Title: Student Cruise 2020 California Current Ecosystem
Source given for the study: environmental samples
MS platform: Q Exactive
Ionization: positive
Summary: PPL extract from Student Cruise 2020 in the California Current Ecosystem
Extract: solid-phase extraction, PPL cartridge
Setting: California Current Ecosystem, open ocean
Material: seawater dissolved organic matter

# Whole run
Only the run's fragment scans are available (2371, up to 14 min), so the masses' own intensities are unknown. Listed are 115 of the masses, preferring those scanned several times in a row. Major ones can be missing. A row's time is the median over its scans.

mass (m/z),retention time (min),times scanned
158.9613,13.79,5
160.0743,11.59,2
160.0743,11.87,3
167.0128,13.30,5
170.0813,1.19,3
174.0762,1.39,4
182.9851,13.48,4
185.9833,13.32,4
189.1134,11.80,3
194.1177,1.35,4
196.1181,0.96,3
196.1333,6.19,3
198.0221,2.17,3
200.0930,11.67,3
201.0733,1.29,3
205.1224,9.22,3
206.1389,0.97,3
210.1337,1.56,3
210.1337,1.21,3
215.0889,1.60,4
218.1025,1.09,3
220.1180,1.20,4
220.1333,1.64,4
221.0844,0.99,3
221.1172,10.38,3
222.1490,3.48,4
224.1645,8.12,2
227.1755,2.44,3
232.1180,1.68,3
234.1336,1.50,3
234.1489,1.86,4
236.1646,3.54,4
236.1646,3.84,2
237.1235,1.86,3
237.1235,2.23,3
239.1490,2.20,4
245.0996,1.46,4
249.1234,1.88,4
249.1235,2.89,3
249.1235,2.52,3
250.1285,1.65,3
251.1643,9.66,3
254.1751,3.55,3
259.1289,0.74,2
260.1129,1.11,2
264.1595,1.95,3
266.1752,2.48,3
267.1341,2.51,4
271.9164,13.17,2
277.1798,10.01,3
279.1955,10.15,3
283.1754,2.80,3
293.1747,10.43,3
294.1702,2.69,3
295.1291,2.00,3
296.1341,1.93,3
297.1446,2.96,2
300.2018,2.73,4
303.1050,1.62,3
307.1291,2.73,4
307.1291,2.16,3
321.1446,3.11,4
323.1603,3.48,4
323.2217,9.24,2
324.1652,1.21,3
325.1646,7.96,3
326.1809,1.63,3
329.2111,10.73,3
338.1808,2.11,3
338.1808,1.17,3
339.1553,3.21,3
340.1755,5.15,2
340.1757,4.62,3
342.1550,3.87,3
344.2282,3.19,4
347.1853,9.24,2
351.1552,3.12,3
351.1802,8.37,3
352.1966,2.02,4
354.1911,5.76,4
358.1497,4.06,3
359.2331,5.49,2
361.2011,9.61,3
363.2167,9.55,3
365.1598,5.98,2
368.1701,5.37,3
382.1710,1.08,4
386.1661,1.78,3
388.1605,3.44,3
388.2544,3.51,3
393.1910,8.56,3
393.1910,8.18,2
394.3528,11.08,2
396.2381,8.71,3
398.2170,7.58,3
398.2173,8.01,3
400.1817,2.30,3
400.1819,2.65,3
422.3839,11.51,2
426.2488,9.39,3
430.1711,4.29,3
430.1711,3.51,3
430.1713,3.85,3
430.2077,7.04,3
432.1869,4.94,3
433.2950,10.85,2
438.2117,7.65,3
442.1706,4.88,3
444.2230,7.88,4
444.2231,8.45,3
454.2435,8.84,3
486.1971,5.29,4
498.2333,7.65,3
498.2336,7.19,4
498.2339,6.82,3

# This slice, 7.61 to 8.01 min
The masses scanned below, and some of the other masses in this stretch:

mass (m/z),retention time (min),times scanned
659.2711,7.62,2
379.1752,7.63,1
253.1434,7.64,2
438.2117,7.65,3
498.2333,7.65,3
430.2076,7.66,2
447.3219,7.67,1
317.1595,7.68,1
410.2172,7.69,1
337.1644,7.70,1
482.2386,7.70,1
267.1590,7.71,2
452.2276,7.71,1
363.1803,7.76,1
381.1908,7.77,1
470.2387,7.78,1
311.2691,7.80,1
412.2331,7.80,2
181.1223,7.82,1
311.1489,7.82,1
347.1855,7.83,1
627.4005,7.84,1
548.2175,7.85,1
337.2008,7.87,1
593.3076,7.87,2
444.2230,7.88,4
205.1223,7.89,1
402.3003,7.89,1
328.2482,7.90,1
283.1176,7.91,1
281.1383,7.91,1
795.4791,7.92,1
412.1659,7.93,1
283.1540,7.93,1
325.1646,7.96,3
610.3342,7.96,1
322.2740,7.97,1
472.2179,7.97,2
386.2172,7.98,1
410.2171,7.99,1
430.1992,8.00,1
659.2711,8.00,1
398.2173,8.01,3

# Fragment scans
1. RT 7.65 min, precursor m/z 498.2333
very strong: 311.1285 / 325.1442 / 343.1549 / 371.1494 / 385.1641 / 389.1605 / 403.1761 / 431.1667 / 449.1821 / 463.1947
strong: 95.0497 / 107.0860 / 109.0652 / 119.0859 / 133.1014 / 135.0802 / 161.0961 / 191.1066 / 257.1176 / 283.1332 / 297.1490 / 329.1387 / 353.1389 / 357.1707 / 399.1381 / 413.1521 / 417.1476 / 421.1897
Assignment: C24H36NO10+; most likely C24H32O10 as [M+NH4]+. No structure assigned. Confidence 0.95.
Annotated peaks:
- 449.1821: C23H29O9+
- 403.1761: C22H27O7+
- 389.1605: C21H25O7+
- 371.1494: C21H23O6+
- 357.1707: C21H25O5+
- 353.1389: C21H21O5+
- 257.1176: C16H17O3+
- 191.1066: C12H15O2+
- 161.0961: C11H13O+
- 135.0802: C9H11O+
- 133.1014: C10H13+
- 119.0859: C9H11+
- 109.0652: C7H9O+
- 107.0860: C8H11+
- 95.0497: C6H7O+

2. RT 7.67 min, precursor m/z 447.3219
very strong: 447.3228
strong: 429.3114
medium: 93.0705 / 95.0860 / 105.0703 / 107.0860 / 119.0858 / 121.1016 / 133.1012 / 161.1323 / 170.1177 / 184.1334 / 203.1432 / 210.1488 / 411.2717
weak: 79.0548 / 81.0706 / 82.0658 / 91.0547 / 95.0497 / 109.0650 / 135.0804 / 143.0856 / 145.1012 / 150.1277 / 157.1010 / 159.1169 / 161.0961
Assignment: Composition C26H43N2O4+; not identified further. Confidence 1.00.
Annotated peaks:
- 447.3228: precursor
- 429.3114: C26H41N2O3+ (H2O lost)
- 210.1488: C12H20NO2+
- 203.1432: C14H19O+
- 184.1334: C10H18NO2+
- 170.1177: C9H16NO2+
- 161.1323: C12H17+
- 161.0961: C11H13O+
- 159.1169: C12H15+
- 157.1010: C12H13+
- 150.1277: C10H16N+
- 143.0856: C11H11+
- 135.0804: C9H11O+
- 133.1012: C10H13+
- 121.1016: C9H13+
- 119.0858: C9H11+
- 109.0650: C7H9O+
- 107.0860: C8H11+
- 105.0703: C8H9+
- 95.0860: C7H11+
- 95.0497: C6H7O+
- 93.0705: C7H9+
- 91.0547: C7H7+
- 82.0658: C5H8N+
- 81.0706: C6H9+
- 79.0548: C6H7+

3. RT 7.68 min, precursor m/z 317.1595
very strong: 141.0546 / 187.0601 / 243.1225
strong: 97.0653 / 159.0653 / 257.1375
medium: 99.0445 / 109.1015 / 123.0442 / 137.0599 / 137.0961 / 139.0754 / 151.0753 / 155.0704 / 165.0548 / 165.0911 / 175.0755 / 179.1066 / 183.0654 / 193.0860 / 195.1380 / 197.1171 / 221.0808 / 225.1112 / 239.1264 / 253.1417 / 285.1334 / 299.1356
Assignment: C15H25O7+; most likely C15H24O7 as [M+H]+. No structure assigned. Confidence 0.89.
Annotated peaks:
- 285.1334: C14H21O6+ (CH4O lost)
- 243.1225: C12H19O5+ (C3H6O2 lost)
- 221.0808: C12H13O4+
- 197.1171: C11H17O3+
- 195.1380: C12H19O2+
- 187.0601: C8H11O5+
- 183.0654: C9H11O4+
- 179.1066: C11H15O2+
- 165.0911: C10H13O2+
- 165.0548: C9H9O3+
- 159.0653: C7H11O4+
- 155.0704: C8H11O3+
- 151.0753: C9H11O2+
- 141.0546: C7H9O3+
- 139.0754: C8H11O2+
- 137.0961: C9H13O+
- 137.0599: C8H9O2+
- 123.0442: C7H7O2+
- 109.1015: C8H13+
- 99.0445: C5H7O2+
- 97.0653: C6H9O+

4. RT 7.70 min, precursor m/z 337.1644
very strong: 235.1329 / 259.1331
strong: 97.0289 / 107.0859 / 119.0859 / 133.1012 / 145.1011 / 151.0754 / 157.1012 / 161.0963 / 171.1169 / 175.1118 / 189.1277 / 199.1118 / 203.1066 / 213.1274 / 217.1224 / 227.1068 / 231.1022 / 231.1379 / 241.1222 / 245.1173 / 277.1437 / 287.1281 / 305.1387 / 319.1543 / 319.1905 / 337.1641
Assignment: Composition C18H25O6+; not identified further. Confidence 1.00.
Annotated peaks:
- 337.1641: precursor
- 319.1543: C18H23O5+ (H2O lost)
- 305.1387: C17H21O5+ (CH4O lost)
- 287.1281: C17H19O4+
- 277.1437: C16H21O4+ (C2H4O2 lost)
- 259.1331: C16H19O3+ (C2H6O3 lost)
- 245.1173: C15H17O3+ (C3H8O3 lost)
- 241.1222: C16H17O2+
- 235.1329: C14H19O3+
- 231.1379: C15H19O2+
- 231.1022: C14H15O3+
- 227.1068: C15H15O2+
- 217.1224: C14H17O2+
- 213.1274: C15H17O+
- 203.1066: C13H15O2+
- 199.1118: C14H15O+
- 189.1277: C13H17O+
- 175.1118: C12H15O+
- 171.1169: C13H15+
- 161.0963: C11H13O+
- 157.1012: C12H13+
- 151.0754: C9H11O2+
- 133.1012: C10H13+
- 119.0859: C9H11+
- 107.0859: C8H11+
- 97.0289: C5H5O2+

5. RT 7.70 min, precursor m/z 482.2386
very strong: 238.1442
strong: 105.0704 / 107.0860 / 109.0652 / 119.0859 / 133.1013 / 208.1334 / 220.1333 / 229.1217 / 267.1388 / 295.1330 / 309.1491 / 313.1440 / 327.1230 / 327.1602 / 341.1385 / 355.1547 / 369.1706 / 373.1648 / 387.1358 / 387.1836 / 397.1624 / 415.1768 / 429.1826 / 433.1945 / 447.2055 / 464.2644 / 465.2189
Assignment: Composition C24H36NO9+; not identified further. Confidence 1.00.
Annotated peaks:
- 415.1768: C23H27O7+
- 373.1648: C21H25O6+
- 369.1706: C22H25O5+
- 355.1547: C21H23O5+
- 238.1442: C13H20NO3+
- 220.1333: C13H18NO2+
- 208.1334: C12H18NO2+
- 133.1013: C10H13+
- 119.0859: C9H11+
- 109.0652: C7H9O+
- 107.0860: C8H11+
- 105.0704: C8H9+

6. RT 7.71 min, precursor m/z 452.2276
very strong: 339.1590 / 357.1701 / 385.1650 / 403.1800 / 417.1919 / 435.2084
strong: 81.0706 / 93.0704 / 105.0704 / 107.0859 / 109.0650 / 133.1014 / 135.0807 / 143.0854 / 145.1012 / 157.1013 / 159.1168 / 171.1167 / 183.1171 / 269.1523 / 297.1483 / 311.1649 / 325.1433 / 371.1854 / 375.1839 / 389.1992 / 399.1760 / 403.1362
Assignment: C23H34NO8+; most likely C23H30O8 as [M+NH4]+. No structure assigned. Confidence 0.96.
Annotated peaks:
- 417.1919: C23H29O7+ (H2O + NH3 lost)
- 385.1650: C22H25O6+
- 371.1854: C22H27O5+
- 357.1701: C21H25O5+
- 339.1590: C21H23O4+
- 311.1649: C20H23O3+
- 183.1171: C14H15+
- 171.1167: C13H15+
- 159.1168: C12H15+
- 157.1013: C12H13+
- 143.0854: C11H11+
- 135.0807: C9H11O+
- 133.1014: C10H13+
- 109.0650: C7H9O+
- 107.0859: C8H11+
- 105.0704: C8H9+
- 93.0704: C7H9+
- 81.0706: C6H9+

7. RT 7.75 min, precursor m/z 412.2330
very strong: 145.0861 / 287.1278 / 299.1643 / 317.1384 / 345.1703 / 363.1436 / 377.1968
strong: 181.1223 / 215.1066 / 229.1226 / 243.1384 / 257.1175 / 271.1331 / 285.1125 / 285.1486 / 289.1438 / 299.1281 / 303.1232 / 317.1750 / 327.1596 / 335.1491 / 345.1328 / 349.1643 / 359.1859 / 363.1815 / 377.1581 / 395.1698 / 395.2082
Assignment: C21H34NO7+; most likely C21H30O7 as [M+NH4]+. No structure assigned. Confidence 0.95.
Annotated peaks:
- 395.2082: C21H31O7+ (NH3 lost)
- 377.1968: C21H29O6+ (H2O + NH3 lost)
- 363.1815: C20H27O6+
- 359.1859: C21H27O5+ (2 H2O + NH3 lost)
- 345.1703: C20H25O5+
- 335.1491: C18H23O6+
- 327.1596: C20H23O4+
- 317.1750: C19H25O4+
- 317.1384: C18H21O5+
- 299.1643: C19H23O3+
- 299.1281: C18H19O4+
- 285.1486: C18H21O3+
- 215.1066: C14H15O2+
- 181.1223: C11H17O2+

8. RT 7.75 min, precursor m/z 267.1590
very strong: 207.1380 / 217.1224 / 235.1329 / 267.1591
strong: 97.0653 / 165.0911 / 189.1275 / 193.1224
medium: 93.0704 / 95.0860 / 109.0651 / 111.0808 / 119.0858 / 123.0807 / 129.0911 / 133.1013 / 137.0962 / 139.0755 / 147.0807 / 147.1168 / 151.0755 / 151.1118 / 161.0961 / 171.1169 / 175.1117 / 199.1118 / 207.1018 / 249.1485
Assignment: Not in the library, but it fragments like Methyl jasmonate (CCC=CCC1C(=O)CCC1CC(=O)OC) offset by +42.0106 = +C2H2O. Likely C15H22O4, observed as [M+H]+. Treat the relationship as a lead only.
Annotated peaks:
- 267.1591: precursor
- 249.1485: C15H21O3+ (H2O lost)
- 235.1329: C14H19O3+ (CH4O lost)
- 217.1224: C14H17O2+
- 207.1380: C13H19O2+ (C2H4O2 lost)
- 207.1018: C12H15O3+ (C3H8O lost)
- 193.1224: C12H17O2+ (C3H6O2 lost)
- 189.1275: C13H17O+ (C2H6O3 lost)
- 175.1117: C12H15O+ (C3H8O3 lost)
- 165.0911: C10H13O2+
- 161.0961: C11H13O+
- 151.1118: C10H15O+
- 151.0755: C9H11O2+
- 147.1168: C11H15+
- 147.0807: C10H11O+
- 139.0755: C8H11O2+
- 137.0962: C9H13O+
- 133.1013: C10H13+
- 123.0807: C8H11O+
- 119.0858: C9H11+
- 111.0808: C7H11O+
- 109.0651: C7H9O+
- 97.0653: C6H9O+
- 95.0860: C7H11+
- 93.0704: C7H9+

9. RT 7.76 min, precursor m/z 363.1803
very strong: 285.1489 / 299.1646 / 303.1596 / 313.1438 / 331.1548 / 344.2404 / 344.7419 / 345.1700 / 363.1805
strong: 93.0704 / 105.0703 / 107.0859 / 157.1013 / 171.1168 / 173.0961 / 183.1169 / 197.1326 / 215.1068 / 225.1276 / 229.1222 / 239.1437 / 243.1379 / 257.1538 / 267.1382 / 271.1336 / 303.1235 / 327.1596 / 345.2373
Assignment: C20H27O6+; most likely C20H26O6 as [M+H]+. No structure assigned. Confidence 0.93.
Annotated peaks:
- 363.1805: precursor
- 345.1700: C20H25O5+ (H2O lost)
- 331.1548: C19H23O5+ (CH4O lost)
- 327.1596: C20H23O4+ (2 H2O lost)
- 313.1438: C19H21O4+
- 303.1596: C18H23O4+ (C2H4O2 lost)
- 303.1235: C17H19O5+ (C3H8O lost)
- 299.1646: C19H23O3+ (CH2O2 + H2O lost)
- 285.1489: C18H21O3+ (C2H6O3 lost)
- 271.1336: C17H19O3+ (C3H8O3 lost)
- 267.1382: C18H19O2+
- 257.1538: C17H21O2+
- 243.1379: C16H19O2+
- 239.1437: C17H19O+
- 229.1222: C15H17O2+
- 225.1276: C16H17O+
- 215.1068: C14H15O2+
- 197.1326: C15H17+
- 183.1169: C14H15+
- 173.0961: C12H13O+
- 171.1168: C13H15+
- 157.1013: C12H13+
- 107.0859: C8H11+
- 105.0703: C8H9+
- 93.0704: C7H9+

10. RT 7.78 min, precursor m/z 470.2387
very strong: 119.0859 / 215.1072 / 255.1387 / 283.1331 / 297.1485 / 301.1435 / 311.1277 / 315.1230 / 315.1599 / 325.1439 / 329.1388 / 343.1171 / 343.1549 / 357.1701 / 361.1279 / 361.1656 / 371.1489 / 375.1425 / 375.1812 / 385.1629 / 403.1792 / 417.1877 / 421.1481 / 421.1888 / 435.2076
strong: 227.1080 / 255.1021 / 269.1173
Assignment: C23H36NO9+; most likely C23H32O9 as [M+NH4]+. No structure assigned.

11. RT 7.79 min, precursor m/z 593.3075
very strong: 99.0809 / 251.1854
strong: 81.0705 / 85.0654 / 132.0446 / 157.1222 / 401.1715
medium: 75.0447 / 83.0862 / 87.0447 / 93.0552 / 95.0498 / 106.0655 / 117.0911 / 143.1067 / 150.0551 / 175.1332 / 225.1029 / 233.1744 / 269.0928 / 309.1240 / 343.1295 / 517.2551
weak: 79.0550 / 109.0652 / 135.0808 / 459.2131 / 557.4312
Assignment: C30H45N2O10+; most likely C30H44N2O10 as [M+H]+. No structure assigned. Confidence 0.88.
Annotated peaks:
- 517.2551: C27H37N2O8+ (C3H8O2 lost)
- 459.2131: C24H31N2O7+
- 401.1715: C21H25N2O6+
- 343.1295: C18H19N2O5+
- 309.1240: C18H17N2O3+
- 269.0928: C15H13N2O3+
- 251.1854: C12H27O5+
- 225.1029: C14H13N2O+
- 175.1332: C9H19O3+
- 157.1222: C9H17O2+
- 150.0551: C8H8NO2+
- 143.1067: C8H15O2+
- 135.0808: C9H11O+
- 132.0446: C8H6NO+
- 117.0911: C6H13O2+
- 109.0652: C7H9O+
- 106.0655: C7H8N+
- 99.0809: C6H11O+
- 95.0498: C6H7O+
- 93.0552: C3H9O3+
- 87.0447: C4H7O2+
- 85.0654: C5H9O+
- 83.0862: C6H11+
- 81.0705: C6H9+
- 79.0550: C6H7+
- 75.0447: C3H7O2+

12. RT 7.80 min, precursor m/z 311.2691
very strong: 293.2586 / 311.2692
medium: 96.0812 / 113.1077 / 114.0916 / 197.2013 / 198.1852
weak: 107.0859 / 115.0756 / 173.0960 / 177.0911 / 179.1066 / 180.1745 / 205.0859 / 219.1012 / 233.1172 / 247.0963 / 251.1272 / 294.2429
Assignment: Composition C18H35N2O2+; not identified further.

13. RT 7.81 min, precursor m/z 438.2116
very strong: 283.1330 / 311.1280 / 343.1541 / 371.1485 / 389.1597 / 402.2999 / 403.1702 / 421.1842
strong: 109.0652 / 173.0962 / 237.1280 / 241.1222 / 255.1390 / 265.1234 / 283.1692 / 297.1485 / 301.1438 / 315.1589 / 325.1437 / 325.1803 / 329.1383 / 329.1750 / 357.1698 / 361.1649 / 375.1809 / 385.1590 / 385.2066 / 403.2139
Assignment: C22H32NO8+; most likely C22H28O8 as [M+NH4]+. No structure assigned. Confidence 0.95. Likely class: Prenol lipids.
Annotated peaks:
- 389.1597: C21H25O7+
- 375.1809: C21H27O6+ (CH5NO2 lost)
- 361.1649: C20H25O6+ (C2H7NO2 lost)
- 357.1698: C21H25O5+
- 343.1541: C20H23O5+
- 329.1750: C20H25O4+
- 329.1383: C19H21O5+
- 325.1803: C21H25O3+
- 325.1437: C20H21O4+
- 311.1280: C19H19O4+
- 301.1438: C18H21O4+
- 297.1485: C19H21O3+
- 283.1692: C19H23O2+
- 255.1390: C17H19O2+
- 241.1222: C16H17O2+
- 237.1280: C17H17O+
- 173.0962: C12H13O+
- 109.0652: C7H9O+

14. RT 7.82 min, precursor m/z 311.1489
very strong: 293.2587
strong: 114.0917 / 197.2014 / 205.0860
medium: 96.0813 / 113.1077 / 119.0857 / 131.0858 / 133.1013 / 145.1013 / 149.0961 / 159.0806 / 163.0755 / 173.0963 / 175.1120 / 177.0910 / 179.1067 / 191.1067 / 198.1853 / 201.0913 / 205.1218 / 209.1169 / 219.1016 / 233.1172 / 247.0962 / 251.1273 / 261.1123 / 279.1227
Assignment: Tentative composition C16H23O6+.

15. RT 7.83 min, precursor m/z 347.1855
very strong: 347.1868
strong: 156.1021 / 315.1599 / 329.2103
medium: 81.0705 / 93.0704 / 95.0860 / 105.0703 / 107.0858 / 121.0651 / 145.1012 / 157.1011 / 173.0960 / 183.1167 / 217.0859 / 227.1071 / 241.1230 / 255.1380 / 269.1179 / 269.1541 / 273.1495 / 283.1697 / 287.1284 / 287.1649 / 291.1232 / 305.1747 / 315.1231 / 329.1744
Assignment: Composition C20H27O5+; not identified further. Confidence 1.00.
Annotated peaks:
- 347.1868: precursor
- 315.1599: C19H23O4+ (CH4O lost)
- 305.1747: C18H25O4+ (C2H2O lost)
- 291.1232: C16H19O5+ (C4H8 lost)
- 287.1649: C18H23O3+ (C2H4O2 lost)
- 287.1284: C17H19O4+ (C3H8O lost)
- 283.1697: C19H23O2+ (CH2O2 + H2O lost)
- 273.1495: C17H21O3+ (C3H6O2 lost)
- 269.1541: C18H21O2+ (C2H6O3 lost)
- 269.1179: C17H17O3+
- 255.1380: C17H19O2+ (C3H8O3 lost)
- 241.1230: C16H17O2+
- 227.1071: C15H15O2+
- 217.0859: C13H13O3+
- 183.1167: C14H15+
- 173.0960: C12H13O+
- 157.1011: C12H13+
- 121.0651: C8H9O+
- 107.0858: C8H11+
- 105.0703: C8H9+
- 95.0860: C7H11+
- 93.0704: C7H9+
- 81.0705: C6H9+

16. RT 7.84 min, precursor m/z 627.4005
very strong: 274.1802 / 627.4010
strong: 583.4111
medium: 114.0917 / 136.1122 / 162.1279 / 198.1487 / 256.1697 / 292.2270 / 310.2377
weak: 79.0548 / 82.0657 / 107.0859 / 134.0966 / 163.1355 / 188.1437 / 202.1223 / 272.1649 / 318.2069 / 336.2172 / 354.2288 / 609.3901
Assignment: C36H55N2O7+; most likely C36H54N2O7 as [M+H]+. No structure assigned. Confidence 0.87.
Annotated peaks:
- 627.4010: precursor
- 583.4111: C35H55N2O5+ (CO2 lost)
- 354.2288: C19H32NO5+
- 336.2172: C19H30NO4+
- 310.2377: C18H32NO3+
- 274.1802: C17H24NO2+
- 256.1697: C17H22NO+
- 198.1487: C11H20NO2+
- 162.1279: C11H16N+
- 136.1122: C9H14N+
- 114.0917: C6H12NO+
- 107.0859: C8H11+

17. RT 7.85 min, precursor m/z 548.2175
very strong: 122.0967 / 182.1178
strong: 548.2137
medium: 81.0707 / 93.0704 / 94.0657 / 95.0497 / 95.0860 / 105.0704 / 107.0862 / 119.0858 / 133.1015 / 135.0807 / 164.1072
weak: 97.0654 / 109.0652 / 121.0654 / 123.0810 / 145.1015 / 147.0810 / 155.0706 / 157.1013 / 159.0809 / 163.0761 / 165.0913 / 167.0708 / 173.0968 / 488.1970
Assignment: Small ions: 164.1072 C10H14NO+, 135.0807 C9H11O+, 133.1015 C10H13+, 122.0967 C8H12N+, 119.0858 C9H11+, 107.0862 C8H11+, 105.0704 C8H9+, 95.0860 C7H11+, 95.0497 C6H7O+, 94.0657 C6H8N+, 93.0704 C7H9+, 81.0707 C6H9+. Tentative formulas, best first: C20H38NO16+, score 0.47; C24H40NO9P2+, score 0.42.

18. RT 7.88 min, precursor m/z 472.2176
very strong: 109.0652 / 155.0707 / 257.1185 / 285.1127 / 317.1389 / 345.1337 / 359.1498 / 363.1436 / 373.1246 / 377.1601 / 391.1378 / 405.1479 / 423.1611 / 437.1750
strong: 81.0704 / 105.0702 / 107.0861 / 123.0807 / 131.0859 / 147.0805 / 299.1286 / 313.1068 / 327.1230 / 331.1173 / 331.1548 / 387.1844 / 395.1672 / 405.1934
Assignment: C22H34NO10+; most likely C22H30O10 as [M+NH4]+. No structure assigned. Confidence 0.94.
Annotated peaks:
- 377.1601: C20H25O7+
- 359.1498: C20H23O6+
- 345.1337: C19H21O6+
- 331.1548: C19H23O5+
- 327.1230: C19H19O5+
- 257.1185: C16H17O3+
- 155.0707: C8H11O3+
- 147.0805: C10H11O+
- 131.0859: C10H11+
- 123.0807: C8H11O+
- 109.0652: C7H9O+
- 107.0861: C8H11+
- 105.0702: C8H9+
- 81.0704: C6H9+

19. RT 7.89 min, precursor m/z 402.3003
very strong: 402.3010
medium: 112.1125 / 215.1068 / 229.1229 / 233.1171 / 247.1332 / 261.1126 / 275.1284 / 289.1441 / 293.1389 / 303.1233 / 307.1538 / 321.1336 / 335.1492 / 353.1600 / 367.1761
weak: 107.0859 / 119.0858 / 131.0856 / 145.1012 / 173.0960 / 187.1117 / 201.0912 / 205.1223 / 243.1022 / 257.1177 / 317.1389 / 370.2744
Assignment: Losses from the precursor: CH4O to 370.2744. Small ions: 131.0856 C10H11+, 119.0858 C9H11+, 112.1125 C7H14N+, 107.0859 C8H11+.

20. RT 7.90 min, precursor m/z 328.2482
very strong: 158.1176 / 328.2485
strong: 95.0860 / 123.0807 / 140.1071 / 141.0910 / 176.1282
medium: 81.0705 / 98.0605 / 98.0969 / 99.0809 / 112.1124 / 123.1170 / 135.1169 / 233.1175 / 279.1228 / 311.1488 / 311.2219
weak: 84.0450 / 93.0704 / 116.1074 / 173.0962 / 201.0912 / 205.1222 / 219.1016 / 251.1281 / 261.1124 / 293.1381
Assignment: [M+H]+ of C18H33NO4; a weak lead is CC(C)CC1NC(=O)CCCCCCCC(C)OC(=O)CC1O or something close to it. Confidence 0.55.
Annotated peaks:
- 328.2485: precursor
- 311.2219: C18H31O4+ (NH3 lost)
- 176.1282: C8H18NO3+
- 158.1176: C8H16NO2+
- 141.0910: C8H13O2+
- 140.1071: C8H14NO+
- 135.1169: C10H15+
- 123.1170: C9H15+
- 123.0807: C8H11O+
- 116.1074: C6H14NO+
- 112.1124: C7H14N+
- 99.0809: C6H11O+
- 98.0969: C6H12N+
- 98.0605: C5H8NO+
- 95.0860: C7H11+
- 93.0704: C7H9+
- 84.0450: C4H6NO+
- 81.0705: C6H9+

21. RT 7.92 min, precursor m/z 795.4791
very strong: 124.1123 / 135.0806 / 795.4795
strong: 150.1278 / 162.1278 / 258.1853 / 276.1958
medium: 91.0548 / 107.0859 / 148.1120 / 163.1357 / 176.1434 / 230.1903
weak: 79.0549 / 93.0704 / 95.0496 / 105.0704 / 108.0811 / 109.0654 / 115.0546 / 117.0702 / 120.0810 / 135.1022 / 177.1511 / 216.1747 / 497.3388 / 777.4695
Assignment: Small ions: 162.1278 C11H16N+, 150.1278 C10H16N+, 148.1120 C10H14N+, 135.0806 C9H11O+, 124.1123 C8H14N+, 107.0859 C8H11+, 91.0548 C7H7+.

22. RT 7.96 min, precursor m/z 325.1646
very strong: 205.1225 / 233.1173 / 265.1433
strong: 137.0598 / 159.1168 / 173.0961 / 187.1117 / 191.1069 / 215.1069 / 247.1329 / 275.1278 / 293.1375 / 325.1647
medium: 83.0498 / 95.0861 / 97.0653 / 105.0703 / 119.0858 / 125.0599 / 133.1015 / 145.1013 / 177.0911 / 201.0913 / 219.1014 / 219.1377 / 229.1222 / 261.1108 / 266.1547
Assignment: C17H25O6+; most likely C17H24O6 as [M+H]+. No structure assigned. Confidence 0.87.
Annotated peaks:
- 325.1647: precursor
- 275.1278: C16H19O4+
- 247.1329: C15H19O3+ (C2H6O3 lost)
- 233.1173: C14H17O3+ (C3H8O3 lost)
- 229.1222: C15H17O2+
- 219.1377: C14H19O2+
- 219.1014: C13H15O3+
- 215.1069: C14H15O2+
- 205.1225: C13H17O2+
- 191.1069: C12H15O2+
- 187.1117: C13H15O+
- 177.0911: C11H13O2+
- 173.0961: C12H13O+
- 159.1168: C12H15+
- 137.0598: C8H9O2+
- 133.1015: C10H13+
- 125.0599: C7H9O2+
- 119.0858: C9H11+
- 105.0703: C8H9+
- 97.0653: C6H9O+
- 95.0861: C7H11+
- 83.0498: C5H7O+

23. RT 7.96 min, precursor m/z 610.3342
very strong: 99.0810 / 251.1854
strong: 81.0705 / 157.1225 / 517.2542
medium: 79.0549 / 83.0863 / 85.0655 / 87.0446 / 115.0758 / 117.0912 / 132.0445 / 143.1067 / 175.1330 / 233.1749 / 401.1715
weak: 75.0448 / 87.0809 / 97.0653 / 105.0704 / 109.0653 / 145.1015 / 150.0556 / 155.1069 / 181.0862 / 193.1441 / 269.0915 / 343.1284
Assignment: C30H48N3O10+; most likely C30H44N2O10 as [M+NH4]+. No structure assigned. Confidence 0.81.
Annotated peaks:
- 251.1854: C12H27O5+
- 233.1749: C12H25O4+
- 175.1330: C9H19O3+
- 157.1225: C9H17O2+
- 150.0556: C8H8NO2+
- 143.1067: C8H15O2+
- 132.0445: C8H6NO+
- 117.0912: C6H13O2+
- 115.0758: C6H11O2+
- 109.0653: C7H9O+
- 99.0810: C6H11O+
- 87.0446: C4H7O2+
- 85.0655: C5H9O+
- 83.0863: C6H11+
- 81.0705: C6H9+
- 79.0549: C6H7+
- 75.0448: C3H7O2+

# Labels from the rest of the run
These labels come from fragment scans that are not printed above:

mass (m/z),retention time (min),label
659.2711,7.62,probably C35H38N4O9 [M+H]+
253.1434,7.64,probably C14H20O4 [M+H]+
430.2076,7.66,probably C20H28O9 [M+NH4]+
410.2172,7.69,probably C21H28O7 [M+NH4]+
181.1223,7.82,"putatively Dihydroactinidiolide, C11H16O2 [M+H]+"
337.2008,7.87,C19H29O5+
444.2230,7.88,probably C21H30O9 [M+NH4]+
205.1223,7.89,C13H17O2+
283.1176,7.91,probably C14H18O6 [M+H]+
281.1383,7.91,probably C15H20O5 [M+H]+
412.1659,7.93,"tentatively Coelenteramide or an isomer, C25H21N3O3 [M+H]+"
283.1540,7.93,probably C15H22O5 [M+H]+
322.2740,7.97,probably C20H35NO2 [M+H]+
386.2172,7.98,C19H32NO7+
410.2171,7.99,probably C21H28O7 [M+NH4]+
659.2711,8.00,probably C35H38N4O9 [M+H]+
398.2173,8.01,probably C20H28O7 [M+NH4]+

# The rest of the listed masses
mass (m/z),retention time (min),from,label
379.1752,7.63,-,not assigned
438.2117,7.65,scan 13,probably C22H28O8 [M+NH4]+
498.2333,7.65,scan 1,probably C24H32O10 [M+NH4]+
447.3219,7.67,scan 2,C26H43N2O4+
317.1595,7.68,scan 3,probably C15H24O7 [M+H]+
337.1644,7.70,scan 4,C18H25O6+
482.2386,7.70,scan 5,C24H36NO9+
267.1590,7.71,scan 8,probably C15H22O4 [M+H]+
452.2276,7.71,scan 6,probably C23H30O8 [M+NH4]+
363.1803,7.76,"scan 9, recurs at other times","probably C20H26O6 [M+H]+ (perhaps background, or a peak's tail)"
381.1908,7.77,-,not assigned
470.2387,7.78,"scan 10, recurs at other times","probably C23H32O9 [M+NH4]+ (perhaps background, or a peak's tail)"
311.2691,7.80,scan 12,probably C18H35N2O2+
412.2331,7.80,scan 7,probably C21H30O7 [M+NH4]+
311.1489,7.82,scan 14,tentatively C16H23O6+
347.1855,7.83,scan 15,C20H27O5+
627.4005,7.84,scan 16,probably C36H54N2O7 [M+H]+
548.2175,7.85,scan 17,not assigned
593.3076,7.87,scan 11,probably C30H44N2O10 [M+H]+
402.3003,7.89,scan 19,not assigned
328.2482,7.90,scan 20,"tentatively CC(C)CC1NC(=O)CCCCCCCC(C)OC(=O)CC1O or an isomer, C18H33NO4 [M+H]+"
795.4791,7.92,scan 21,not assigned
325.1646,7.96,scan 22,probably C17H24O6 [M+H]+
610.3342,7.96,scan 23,probably C30H44N2O10 [M+NH4]+
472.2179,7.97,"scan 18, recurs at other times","probably C22H30O10 [M+NH4]+ (perhaps background, or a peak's tail)"
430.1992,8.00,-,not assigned